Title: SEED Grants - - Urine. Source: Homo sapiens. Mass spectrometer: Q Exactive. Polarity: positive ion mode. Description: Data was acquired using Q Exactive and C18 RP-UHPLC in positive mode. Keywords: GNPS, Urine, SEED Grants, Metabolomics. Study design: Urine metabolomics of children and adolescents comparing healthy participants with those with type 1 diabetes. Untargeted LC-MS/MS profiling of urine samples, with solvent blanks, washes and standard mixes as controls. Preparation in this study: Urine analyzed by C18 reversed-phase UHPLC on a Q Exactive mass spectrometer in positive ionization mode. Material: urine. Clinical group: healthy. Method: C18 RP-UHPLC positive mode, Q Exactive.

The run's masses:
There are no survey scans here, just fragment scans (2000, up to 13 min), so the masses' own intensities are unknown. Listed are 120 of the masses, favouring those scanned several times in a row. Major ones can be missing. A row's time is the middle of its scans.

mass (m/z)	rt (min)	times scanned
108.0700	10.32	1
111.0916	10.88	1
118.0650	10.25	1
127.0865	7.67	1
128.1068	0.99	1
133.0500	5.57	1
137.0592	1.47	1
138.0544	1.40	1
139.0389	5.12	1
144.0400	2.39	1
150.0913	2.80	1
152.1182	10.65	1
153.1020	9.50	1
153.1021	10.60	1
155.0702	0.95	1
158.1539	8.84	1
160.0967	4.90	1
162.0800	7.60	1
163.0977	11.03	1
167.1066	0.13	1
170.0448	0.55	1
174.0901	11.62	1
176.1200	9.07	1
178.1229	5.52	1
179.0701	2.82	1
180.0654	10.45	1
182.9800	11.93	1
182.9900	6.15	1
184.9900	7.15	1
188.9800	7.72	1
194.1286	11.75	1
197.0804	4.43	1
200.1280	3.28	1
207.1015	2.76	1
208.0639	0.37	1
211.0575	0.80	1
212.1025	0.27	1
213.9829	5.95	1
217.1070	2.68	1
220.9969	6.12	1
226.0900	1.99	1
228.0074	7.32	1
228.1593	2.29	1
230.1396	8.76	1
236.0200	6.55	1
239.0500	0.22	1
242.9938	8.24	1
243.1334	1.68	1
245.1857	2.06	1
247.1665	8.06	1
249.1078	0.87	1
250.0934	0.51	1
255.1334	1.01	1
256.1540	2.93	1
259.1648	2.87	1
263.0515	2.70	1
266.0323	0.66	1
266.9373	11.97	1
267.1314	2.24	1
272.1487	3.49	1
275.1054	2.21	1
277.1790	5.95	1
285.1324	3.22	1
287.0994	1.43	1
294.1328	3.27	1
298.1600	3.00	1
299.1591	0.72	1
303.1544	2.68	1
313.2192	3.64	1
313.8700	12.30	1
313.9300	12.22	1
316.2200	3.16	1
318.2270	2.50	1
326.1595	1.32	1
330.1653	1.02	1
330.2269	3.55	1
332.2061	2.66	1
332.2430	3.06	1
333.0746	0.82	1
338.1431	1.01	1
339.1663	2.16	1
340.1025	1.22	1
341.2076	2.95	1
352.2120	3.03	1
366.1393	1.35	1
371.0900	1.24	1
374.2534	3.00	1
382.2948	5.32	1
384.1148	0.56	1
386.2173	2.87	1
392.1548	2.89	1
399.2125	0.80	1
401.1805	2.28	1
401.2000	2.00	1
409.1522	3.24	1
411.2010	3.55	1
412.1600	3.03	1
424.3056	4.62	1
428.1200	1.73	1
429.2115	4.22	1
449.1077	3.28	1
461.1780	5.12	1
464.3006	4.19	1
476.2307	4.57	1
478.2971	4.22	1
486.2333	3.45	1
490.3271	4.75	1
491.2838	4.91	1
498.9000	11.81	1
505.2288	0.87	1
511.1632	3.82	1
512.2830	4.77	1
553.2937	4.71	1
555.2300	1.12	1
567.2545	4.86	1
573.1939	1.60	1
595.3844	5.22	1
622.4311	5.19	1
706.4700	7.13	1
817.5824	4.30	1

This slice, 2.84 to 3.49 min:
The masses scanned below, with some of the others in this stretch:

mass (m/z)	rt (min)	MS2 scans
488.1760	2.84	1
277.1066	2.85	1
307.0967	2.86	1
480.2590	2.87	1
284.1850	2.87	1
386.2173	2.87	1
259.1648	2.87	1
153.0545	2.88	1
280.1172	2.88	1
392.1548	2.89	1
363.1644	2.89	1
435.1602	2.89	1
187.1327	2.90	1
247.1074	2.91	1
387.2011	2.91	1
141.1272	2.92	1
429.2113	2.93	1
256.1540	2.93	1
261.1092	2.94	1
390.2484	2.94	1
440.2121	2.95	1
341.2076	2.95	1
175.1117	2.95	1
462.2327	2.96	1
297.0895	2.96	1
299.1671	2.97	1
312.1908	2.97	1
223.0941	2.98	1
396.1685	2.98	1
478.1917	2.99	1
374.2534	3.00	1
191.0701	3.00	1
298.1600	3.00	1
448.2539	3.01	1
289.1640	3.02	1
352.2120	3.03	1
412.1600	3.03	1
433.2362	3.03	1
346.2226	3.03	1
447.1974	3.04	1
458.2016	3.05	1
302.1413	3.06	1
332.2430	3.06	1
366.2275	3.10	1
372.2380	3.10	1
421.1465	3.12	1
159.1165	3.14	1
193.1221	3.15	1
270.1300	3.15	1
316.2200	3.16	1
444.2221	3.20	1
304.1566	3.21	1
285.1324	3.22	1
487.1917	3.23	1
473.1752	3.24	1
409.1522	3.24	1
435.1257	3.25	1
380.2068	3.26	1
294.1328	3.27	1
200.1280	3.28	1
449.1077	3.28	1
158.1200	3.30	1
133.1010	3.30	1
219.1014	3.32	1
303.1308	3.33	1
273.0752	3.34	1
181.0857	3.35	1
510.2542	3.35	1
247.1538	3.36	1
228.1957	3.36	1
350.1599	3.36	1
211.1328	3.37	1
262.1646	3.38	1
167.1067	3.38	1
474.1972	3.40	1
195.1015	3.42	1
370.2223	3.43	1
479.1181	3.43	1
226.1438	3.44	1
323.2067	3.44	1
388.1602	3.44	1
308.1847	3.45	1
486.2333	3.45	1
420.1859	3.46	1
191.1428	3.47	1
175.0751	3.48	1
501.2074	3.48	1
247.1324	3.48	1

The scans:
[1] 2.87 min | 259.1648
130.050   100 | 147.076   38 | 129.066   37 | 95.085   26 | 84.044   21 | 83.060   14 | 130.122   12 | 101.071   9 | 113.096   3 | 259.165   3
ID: Tentatively 4-methylhexanoylglutamine, CCC(C)CCC(=O)NC(CCC(N)=O)C(=O)O or a related isomer (C12H22N2O4, [M+H]+). Class: Carboxylic acids and derivatives.
Peaks:
259.165: C12H23N2O4+ precursor
147.076: C5H11N2O3+
130.122: C7H16NO+
130.050: C5H8NO3+
129.066: C5H9N2O2+
101.071: C4H9N2O+
95.085: C7H11+
84.044: C4H6NO+
83.060: C4H7N2+

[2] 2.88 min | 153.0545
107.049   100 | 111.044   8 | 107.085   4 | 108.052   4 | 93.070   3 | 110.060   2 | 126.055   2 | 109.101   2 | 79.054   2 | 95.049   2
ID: Likely formula C8H8O3 ([M+H]+, ion C8H9O3+).
Peaks:
111.044: C6H7O2+ loss of C2H2O
107.049: C7H7O+ loss of CH2O2
Ranked candidates for C8H8O3 [M+H]+:
4-hydroxyphenylacetic acid, O=C(O)Cc1ccc(O)cc1 23%
3-Hydroxyphenylacetic acid, O=C(O)Cc1cccc(O)c1 7%
2,4'-dihydroxyacetophenone, O=C(CO)c1ccc(O)cc1 4%
something else 66%

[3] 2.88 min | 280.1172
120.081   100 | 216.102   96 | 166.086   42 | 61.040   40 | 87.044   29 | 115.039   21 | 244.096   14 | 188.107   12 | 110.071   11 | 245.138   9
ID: Tentatively 5-[[(1S)-1-carboxy-2-phenylethyl]amino]-5-oxopentanoic acid, O=C(O)CCCC(=O)NC(Cc1ccccc1)C(=O)O (C14H17NO5, [M+H]+). Class: Carboxylic acids and derivatives.
Peaks:
244.096: C14H14NO3+ loss of 2 H2O
216.102: C13H14NO2+ loss of CH2O2 + H2O
188.107: C12H14NO+ loss of C2H4O4
166.086: C9H12NO2+
120.081: C8H10N+
115.039: C5H7O3+
87.044: C4H7O2+
Ranked candidates for C14H17NO5 [M+H]+:
5-[[(1S)-1-carboxy-2-phenylethyl]amino]-5-oxopentanoic acid, O=C(O)CCCC(=O)NC(Cc1ccccc1)C(=O)O 59%
something else 41%

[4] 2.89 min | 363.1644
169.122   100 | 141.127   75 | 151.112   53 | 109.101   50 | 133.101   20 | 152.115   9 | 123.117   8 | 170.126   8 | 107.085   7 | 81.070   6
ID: Likely formula C16H26O9 ([M+H]+, ion C16H27O9+).
Peaks:
169.122: C10H17O2+
151.112: C10H15O+
141.127: C9H17O+
133.101: C10H13+
123.117: C9H15+
109.101: C8H13+
107.085: C8H11+
81.070: C6H9+

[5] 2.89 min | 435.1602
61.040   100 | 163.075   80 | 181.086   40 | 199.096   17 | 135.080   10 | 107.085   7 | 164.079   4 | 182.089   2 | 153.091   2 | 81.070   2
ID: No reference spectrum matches. Candidate ion formulas, none certain: C17H27N2O11+, score 0.75. If right, neutral C17H26N2O11, [M+H]+. Assuming C17H27N2O11+: fragment formulas: 199.096 C10H15O4+, 181.086 C10H13O3+, 163.075 C10H11O2+, 135.080 C9H11O+, 107.085 C8H11+.

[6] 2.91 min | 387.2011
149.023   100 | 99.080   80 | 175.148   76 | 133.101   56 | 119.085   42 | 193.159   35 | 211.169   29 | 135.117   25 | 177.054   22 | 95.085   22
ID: Likely formula C19H30O8 ([M+H]+, ion C19H31O8+).
Peaks:
211.169: C13H23O2+
193.159: C13H21O+
177.054: C10H9O3+
175.148: C13H19+
149.023: C8H5O3+
135.117: C10H15+
133.101: C10H13+
119.085: C9H11+
99.080: C6H11O+
95.085: C7H11+

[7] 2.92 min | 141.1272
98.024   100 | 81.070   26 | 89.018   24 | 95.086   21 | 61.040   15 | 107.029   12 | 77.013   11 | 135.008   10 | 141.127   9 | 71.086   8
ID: Likely formula C9H16O ([M+H]+, ion C9H17O+). Some main peaks are unassigned, so the spectrum may be mixed.

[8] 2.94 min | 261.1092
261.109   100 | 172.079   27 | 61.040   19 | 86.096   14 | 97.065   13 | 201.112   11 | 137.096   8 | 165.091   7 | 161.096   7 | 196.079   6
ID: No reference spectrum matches. No confident formula. Low-mass fragments fit 137.096 C9H13O+, 97.065 C6H9O+, 86.096 C5H12N+.

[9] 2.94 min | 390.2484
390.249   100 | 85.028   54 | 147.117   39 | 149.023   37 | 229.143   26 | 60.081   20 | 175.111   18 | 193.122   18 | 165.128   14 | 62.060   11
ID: Likely formula C19H35NO7 ([M+H]+, ion C19H36NO7+).
Peaks:
390.249: C19H36NO7+ precursor
229.143: C12H21O4+
193.122: C12H17O2+
175.111: C12H15O+
165.128: C11H17O+
149.023: C8H5O3+
147.117: C11H15+
85.028: C4H5O2+
62.060: C2H8NO+
60.081: C3H10N+

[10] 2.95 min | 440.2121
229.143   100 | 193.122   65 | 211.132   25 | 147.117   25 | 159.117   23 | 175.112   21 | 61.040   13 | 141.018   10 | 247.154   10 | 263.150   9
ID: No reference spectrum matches. No confident formula. Low-mass fragments fit 159.117 C12H15+, 147.117 C11H15+, 141.018 C6H5O4+.

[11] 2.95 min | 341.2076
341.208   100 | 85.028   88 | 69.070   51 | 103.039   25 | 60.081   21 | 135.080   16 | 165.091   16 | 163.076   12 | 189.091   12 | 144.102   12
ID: Tentative composition C17H29N2O5+. This scan alone may not settle the call.
Peaks:
341.208: C17H29N2O5+ precursor
165.091: C10H13O2+
163.076: C10H11O2+
144.102: C7H14NO2+
135.080: C9H11O+
103.039: C4H7O3+
85.028: C4H5O2+
69.070: C5H9+
60.081: C3H10N+

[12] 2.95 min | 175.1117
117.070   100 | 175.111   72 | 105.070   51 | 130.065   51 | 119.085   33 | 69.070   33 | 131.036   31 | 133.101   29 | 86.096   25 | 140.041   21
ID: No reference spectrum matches. No confident formula. Precursor loses C2H2O to 133.101. Low-mass fragments fit 133.101 C10H13+, 130.065 C9H8N+, 119.085 C9H11+, 117.070 C9H9+, 105.070 C8H9+, 69.070 C5H9+.

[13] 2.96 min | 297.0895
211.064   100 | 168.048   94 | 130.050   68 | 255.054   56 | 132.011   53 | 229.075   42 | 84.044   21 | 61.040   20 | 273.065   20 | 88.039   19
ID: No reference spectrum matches. No confident formula. Precursor loses C5H7NO3 to 168.048. Low-mass fragments fit 130.050 C5H8NO3+, 88.039 C3H6NO2+, 84.044 C4H6NO+.

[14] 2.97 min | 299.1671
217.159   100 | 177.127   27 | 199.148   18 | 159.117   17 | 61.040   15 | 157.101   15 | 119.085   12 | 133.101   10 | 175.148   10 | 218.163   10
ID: Likely formula C16H26O3S ([M+H]+, ion C16H27O3S+).
Peaks:
217.159: C15H21O+
199.148: C15H19+
177.127: C12H17O+
175.148: C13H19+
159.117: C12H15+
157.101: C12H13+
133.101: C10H13+
119.085: C9H11+

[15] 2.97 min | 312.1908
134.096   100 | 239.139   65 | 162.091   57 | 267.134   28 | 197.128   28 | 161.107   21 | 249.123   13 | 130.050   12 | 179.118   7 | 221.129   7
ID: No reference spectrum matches. Candidate ion formulas, none certain: C15H26N3O4+, score 0.16. Precursor loses C2H7N to 267.134. Low-mass fragments fit 161.107 C10H13N2+, 134.096 C9H12N+, 130.050 C5H8NO3+.

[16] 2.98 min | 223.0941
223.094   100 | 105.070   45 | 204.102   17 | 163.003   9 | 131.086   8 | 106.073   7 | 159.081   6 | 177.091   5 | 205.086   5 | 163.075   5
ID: Likely formula C10H16O4 ([M+Na]+, ion C10H16NaO4+). Another ion of the same compound would help confirm this.
Peaks:
223.094: C10H16NaO4+ precursor
163.075: C10H11O2+
131.086: C10H11+
105.070: C8H9+

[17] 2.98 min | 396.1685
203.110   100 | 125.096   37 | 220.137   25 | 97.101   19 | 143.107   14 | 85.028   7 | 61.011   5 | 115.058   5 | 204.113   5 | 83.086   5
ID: Tentative composition C16H30NO8S+.
Peaks:
220.137: C10H22NO2S+
203.110: C10H19O2S+
143.107: C8H15O2+
125.096: C8H13O+
115.058: C6H11S+
97.101: C7H13+
85.028: C4H5O2+
83.086: C6H11+
61.011: C2H5S+

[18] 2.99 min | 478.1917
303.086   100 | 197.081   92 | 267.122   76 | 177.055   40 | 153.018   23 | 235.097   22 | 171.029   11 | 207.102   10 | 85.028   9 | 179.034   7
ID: Likely formula C20H28O12 ([M+NH4]+, ion C20H32NO12+).
Peaks:
267.122: C14H19O5+
235.097: C13H15O4+
207.102: C12H15O3+
197.081: C10H13O4+
179.034: C9H7O4+
177.055: C10H9O3+
171.029: C7H7O5+
153.018: C7H5O4+
85.028: C4H5O2+

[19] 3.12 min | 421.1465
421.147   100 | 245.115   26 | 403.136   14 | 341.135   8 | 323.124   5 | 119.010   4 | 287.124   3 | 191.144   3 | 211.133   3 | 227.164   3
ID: Likely formula C19H26O9 ([M+Na]+, ion C19H26NaO9+).
Peaks:
421.147: C19H26NaO9+ precursor
403.136: C19H24NaO8+ loss of H2O
341.135: C18H22NaO5+ loss of CH4O4
287.124: C15H20NaO4+
245.115: C13H18NaO3+
227.164: C13H23O3+
211.133: C12H19O3+
191.144: C13H19O+
119.010: C5H4NaO2+

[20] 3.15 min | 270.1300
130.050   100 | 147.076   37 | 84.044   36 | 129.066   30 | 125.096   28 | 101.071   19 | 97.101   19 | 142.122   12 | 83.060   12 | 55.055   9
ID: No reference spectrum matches. No confident formula. Low-mass fragments fit 147.076 C5H11N2O3+, 142.122 C8H16NO+, 130.050 C5H8NO3+, 125.096 C8H13O+, 101.071 C4H9N2O+, 97.101 C7H13+, 84.044 C4H6NO+, 55.055 C4H7+.

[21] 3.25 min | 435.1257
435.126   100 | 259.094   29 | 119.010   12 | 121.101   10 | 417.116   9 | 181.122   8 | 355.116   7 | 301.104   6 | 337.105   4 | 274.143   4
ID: Likely formula C19H24O10 ([M+Na]+, ion C19H24NaO10+).
Peaks:
435.126: C19H24NaO10+ precursor
417.116: C19H22NaO9+ loss of H2O
355.116: C18H20NaO6+ loss of CH4O4
301.104: C15H18NaO5+
259.094: C13H16NaO4+
181.122: C11H17O2+
121.101: C9H13+
119.010: C5H4NaO2+

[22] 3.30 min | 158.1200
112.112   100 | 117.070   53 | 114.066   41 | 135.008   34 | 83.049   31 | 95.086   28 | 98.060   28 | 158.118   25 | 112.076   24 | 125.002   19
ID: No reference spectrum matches. No confident formula.

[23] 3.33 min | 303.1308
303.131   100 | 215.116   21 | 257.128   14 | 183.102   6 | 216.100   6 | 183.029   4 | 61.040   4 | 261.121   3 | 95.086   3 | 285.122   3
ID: The ion is C14H20N2NaO4+. Class: Carboxylic acids and derivatives. Another ion of the same compound would help confirm this.
Peaks:
303.131: C14H20N2NaO4+ precursor
285.122: C14H18N2NaO3+ loss of H2O
261.121: C12H18N2NaO3+ loss of C2H2O
216.100: C11H15NNaO2+ loss of C3H5NO2
215.116: C11H16N2NaO+ loss of C3H4O3
183.102: C10H15O3+
95.086: C7H11+

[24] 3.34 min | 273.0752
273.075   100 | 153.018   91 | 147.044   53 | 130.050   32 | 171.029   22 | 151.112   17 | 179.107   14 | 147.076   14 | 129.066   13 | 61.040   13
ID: The ion is C15H13O5+.
Peaks:
273.075: C15H13O5+ precursor
171.029: C7H7O5+
153.018: C7H5O4+
147.044: C9H7O2+
Ranked candidates for C15H12O5 [M+H]+:
Naringenin chalcone, O=C(C=Cc1ccc(O)cc1)c1c(O)cc(O)cc1O 20%
naringenin, O=C1CC(c2ccc(O)cc2)Oc2cc(O)cc(O)c21 4%
5,7,2'-trihydroxyflavanone, O=C1CC(c2ccccc2O)Oc2cc(O)cc(O)c21 3%
something else 73%

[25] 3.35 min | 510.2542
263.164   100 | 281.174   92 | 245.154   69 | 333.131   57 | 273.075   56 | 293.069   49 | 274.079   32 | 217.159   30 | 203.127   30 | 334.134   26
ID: Tentative composition C22H40NO12+.
Peaks:
281.174: C16H25O4+
273.075: C15H13O5+
263.164: C16H23O3+
245.154: C16H21O2+
217.159: C15H21O+
203.127: C10H19O4+

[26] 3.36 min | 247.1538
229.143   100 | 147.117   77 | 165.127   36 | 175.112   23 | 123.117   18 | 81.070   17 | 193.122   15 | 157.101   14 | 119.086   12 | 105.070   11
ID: Likely formula C12H22O5 ([M+H]+, ion C12H23O5+).
Peaks:
229.143: C12H21O4+ loss of H2O
193.122: C12H17O2+ loss of 3 H2O
175.112: C12H15O+
165.127: C11H17O+
157.101: C12H13+
147.117: C11H15+
123.117: C9H15+
119.086: C9H11+
105.070: C8H9+
81.070: C6H9+
Ranked candidates for C12H22O5 [M+H]+:
3-hydroxydodecanedioic acid, O=C(O)CCCCCCCCC(O)CC(=O)O 43%
6-hydroxydodecanedioic acid, O=C(O)CCCCCC(O)CCCCC(=O)O 8%
5-hydroxydodecanedioic acid, O=C(O)CCCCCCC(O)CCCC(=O)O 5%
something else 44%

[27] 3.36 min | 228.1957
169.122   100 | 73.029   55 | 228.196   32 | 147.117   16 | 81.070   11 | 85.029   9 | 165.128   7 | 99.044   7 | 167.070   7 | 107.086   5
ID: Likely formula C13H26NO2 ([M]+, ion C13H26NO2+). Class: Organonitrogen compounds.
Peaks:
228.196: C13H26NO2+ precursor
169.122: C10H17O2+ loss of C3H9N
165.128: C11H17O+
147.117: C11H15+
107.086: C8H11+
99.044: C5H7O2+
85.029: C4H5O2+
81.070: C6H9+
73.029: C3H5O2+

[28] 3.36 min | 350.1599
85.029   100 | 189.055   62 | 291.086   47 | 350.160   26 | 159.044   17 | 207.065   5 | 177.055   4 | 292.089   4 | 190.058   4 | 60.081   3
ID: The ion is C18H24NO6+.
Peaks:
350.160: C18H24NO6+ precursor
291.086: C15H15O6+ loss of C3H9N
207.065: C11H11O4+
189.055: C11H9O3+
177.055: C10H9O3+
159.044: C10H7O2+
85.029: C4H5O2+

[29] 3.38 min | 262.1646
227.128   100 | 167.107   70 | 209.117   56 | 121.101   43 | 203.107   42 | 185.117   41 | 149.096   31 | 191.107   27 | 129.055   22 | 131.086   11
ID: Likely formula C12H20O5 ([M+NH4]+, ion C12H24NO5+).
Peaks:
227.128: C12H19O4+ loss of H2O + NH3
209.117: C12H17O3+ loss of 2 H2O + NH3
191.107: C12H15O2+
185.117: C10H17O3+ loss of C2H7NO2
167.107: C10H15O2+
149.096: C10H13O+
131.086: C10H11+
129.055: C6H9O3+
121.101: C9H13+

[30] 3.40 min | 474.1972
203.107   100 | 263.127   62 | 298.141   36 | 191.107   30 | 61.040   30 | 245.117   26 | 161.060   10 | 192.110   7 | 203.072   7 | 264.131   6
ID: Likely formula C21H28O11 ([M+NH4]+, ion C21H32NO11+).
Peaks:
298.141: C15H22O6+•
263.127: C15H19O4+
245.117: C15H17O3+
203.107: C13H15O2+
191.107: C12H15O2+
161.060: C10H9O2+

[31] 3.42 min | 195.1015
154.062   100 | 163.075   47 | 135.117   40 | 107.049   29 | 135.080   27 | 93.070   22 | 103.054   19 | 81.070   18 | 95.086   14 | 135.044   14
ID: The ion is C11H15O3+.
Peaks:
163.075: C10H11O2+ loss of CH4O
154.062: C8H10O3+•
135.080: C9H11O+ loss of C2H4O2
135.044: C8H7O2+ loss of C3H8O
107.049: C7H7O+ loss of C4H8O2
103.054: C8H7+ loss of C3H8O3
95.086: C7H11+
93.070: C7H9+
81.070: C6H9+

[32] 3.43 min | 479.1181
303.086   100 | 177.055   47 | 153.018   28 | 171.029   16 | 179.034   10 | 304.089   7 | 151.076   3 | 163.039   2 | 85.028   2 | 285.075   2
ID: The ion is C22H23O12+. Class: Flavonoids.
Peaks:
303.086: C16H15O6+
179.034: C9H7O4+
177.055: C10H9O3+
171.029: C7H7O5+
153.018: C7H5O4+

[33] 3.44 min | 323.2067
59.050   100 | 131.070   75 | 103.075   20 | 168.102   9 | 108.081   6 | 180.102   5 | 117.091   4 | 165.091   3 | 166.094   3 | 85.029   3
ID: Likely formula C15H30O7 ([M+H]+, ion C15H31O7+). Class: Organooxygen compounds.
Peaks:
131.070: C6H11O3+
117.091: C6H13O2+
103.075: C5H11O2+
59.050: C3H7O+
Ranked candidates for C15H30O7 [M+H]+:
CC(O)COC(C)COC(C)COC(C)COC(C)C(=O)O (in silico) 16%
CC(O)COC(C)COC(C)COC(C)COCCC(=O)O 3%
something else 81%

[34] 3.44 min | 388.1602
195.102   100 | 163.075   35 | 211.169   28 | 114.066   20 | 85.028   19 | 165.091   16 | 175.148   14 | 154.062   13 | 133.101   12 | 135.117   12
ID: Likely formula C17H22O9 ([M+NH4]+, ion C17H26NO9+). Class: Organooxygen compounds.
Peaks:
211.169: C13H23O2+
195.102: C11H15O3+
175.148: C13H19+
165.091: C10H13O2+
163.075: C10H11O2+
154.062: C8H10O3+•
135.117: C10H15+
133.101: C10H13+
85.028: C4H5O2+

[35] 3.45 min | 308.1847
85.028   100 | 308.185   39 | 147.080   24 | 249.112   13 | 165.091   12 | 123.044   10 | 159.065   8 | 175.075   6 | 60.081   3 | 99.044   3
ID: The ion is C17H26NO4+.
Peaks:
308.185: C17H26NO4+ precursor
249.112: C14H17O4+ loss of C3H9N
175.075: C11H11O2+
165.091: C10H13O2+
159.065: C7H11O4+
147.080: C10H11O+
123.044: C7H7O2+
85.028: C4H5O2+

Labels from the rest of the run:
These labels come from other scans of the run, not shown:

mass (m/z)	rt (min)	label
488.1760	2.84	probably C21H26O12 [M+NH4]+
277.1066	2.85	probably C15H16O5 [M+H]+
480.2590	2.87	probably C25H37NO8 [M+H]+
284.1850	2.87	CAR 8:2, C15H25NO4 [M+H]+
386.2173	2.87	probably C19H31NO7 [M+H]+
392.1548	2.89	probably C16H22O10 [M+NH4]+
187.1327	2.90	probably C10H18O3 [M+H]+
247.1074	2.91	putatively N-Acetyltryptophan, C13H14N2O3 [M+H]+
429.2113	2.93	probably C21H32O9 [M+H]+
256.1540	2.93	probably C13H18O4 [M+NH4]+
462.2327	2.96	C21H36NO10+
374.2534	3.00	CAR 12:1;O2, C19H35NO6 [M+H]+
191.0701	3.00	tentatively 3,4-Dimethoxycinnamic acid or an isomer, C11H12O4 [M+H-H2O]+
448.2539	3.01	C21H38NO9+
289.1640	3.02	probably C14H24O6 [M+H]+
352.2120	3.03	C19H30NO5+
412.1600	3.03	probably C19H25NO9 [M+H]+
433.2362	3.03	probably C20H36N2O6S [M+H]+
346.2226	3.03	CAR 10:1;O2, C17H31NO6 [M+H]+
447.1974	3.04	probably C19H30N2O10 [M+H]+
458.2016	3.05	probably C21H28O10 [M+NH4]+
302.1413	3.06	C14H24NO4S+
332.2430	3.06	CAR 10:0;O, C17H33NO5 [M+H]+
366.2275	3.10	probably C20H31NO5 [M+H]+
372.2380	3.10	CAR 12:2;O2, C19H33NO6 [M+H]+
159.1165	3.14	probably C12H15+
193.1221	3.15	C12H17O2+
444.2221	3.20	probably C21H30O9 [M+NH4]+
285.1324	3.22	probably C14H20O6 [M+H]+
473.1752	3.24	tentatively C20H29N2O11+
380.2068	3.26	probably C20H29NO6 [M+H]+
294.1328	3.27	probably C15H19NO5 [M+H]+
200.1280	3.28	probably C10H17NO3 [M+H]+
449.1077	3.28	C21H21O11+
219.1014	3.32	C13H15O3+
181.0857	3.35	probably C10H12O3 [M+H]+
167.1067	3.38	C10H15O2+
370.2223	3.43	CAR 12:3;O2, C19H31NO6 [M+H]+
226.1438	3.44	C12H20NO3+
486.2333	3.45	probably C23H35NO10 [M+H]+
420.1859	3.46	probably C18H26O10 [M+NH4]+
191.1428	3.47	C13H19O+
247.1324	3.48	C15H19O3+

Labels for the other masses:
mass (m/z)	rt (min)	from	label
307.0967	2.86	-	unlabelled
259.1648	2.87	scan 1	tentatively 4-methylhexanoylglutamine or an isomer, C12H22N2O4 [M+H]+
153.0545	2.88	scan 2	probably C8H8O3 [M+H]+
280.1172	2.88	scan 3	tentatively 5-[[(1S)-1-carboxy-2-phenylethyl]amino]-5-oxopentanoic acid, C14H17NO5 [M+H]+
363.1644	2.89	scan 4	probably C16H26O9 [M+H]+
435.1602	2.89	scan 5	unlabelled
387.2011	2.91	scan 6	probably C19H30O8 [M+H]+
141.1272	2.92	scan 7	probably C9H16O [M+H]+ (the spectrum may be mixed)
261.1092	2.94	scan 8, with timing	probably [M+Na]+ of the molecule that gives 256.1540 (C13H18O4)
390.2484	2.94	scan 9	probably C19H35NO7 [M+H]+
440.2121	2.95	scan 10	unlabelled
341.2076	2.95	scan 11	tentatively C17H29N2O5+
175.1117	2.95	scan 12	unlabelled
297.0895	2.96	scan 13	unlabelled
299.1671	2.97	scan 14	probably C16H26O3S [M+H]+
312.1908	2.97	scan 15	unlabelled
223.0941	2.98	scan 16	probably C10H16O4 [M+Na]+
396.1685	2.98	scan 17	tentatively C16H30NO8S+
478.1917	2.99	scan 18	probably C20H28O12 [M+NH4]+
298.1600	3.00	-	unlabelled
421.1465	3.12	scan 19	probably C19H26O9 [M+Na]+
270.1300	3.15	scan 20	unlabelled
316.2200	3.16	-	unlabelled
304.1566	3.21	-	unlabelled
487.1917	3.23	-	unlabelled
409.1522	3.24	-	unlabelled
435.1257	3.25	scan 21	probably C19H24O10 [M+Na]+
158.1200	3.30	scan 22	unlabelled
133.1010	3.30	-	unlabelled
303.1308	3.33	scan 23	probably C14H20N2NaO4+
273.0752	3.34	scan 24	C15H13O5+
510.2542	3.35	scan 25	tentatively C22H40NO12+
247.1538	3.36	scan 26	probably C12H22O5 [M+H]+
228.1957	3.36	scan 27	probably C13H26NO2 [M]+
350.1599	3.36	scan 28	C18H24NO6+
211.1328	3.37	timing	probably [M+H-2H2O]+ of the molecule that gives 247.1538 (C12H22O5)
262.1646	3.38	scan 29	probably C12H20O5 [M+NH4]+
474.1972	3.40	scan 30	probably C21H28O11 [M+NH4]+
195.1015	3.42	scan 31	C11H15O3+
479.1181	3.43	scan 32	C22H23O12+
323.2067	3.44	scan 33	probably C15H30O7 [M+H]+
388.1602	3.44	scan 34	probably C17H22O9 [M+NH4]+
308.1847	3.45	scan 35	C17H26NO4+
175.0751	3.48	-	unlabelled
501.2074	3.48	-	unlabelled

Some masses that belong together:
- At 2.93 min, 2 masses probably come from one molecule, C13H18O4: 256.1540 [M+NH4]+ and 261.1092 [M+Na]+.
- At 3.36 min, 2 masses probably come from one molecule, C12H22O5: 247.1538 [M+H]+ and 211.1328 [M+H-2H2O]+.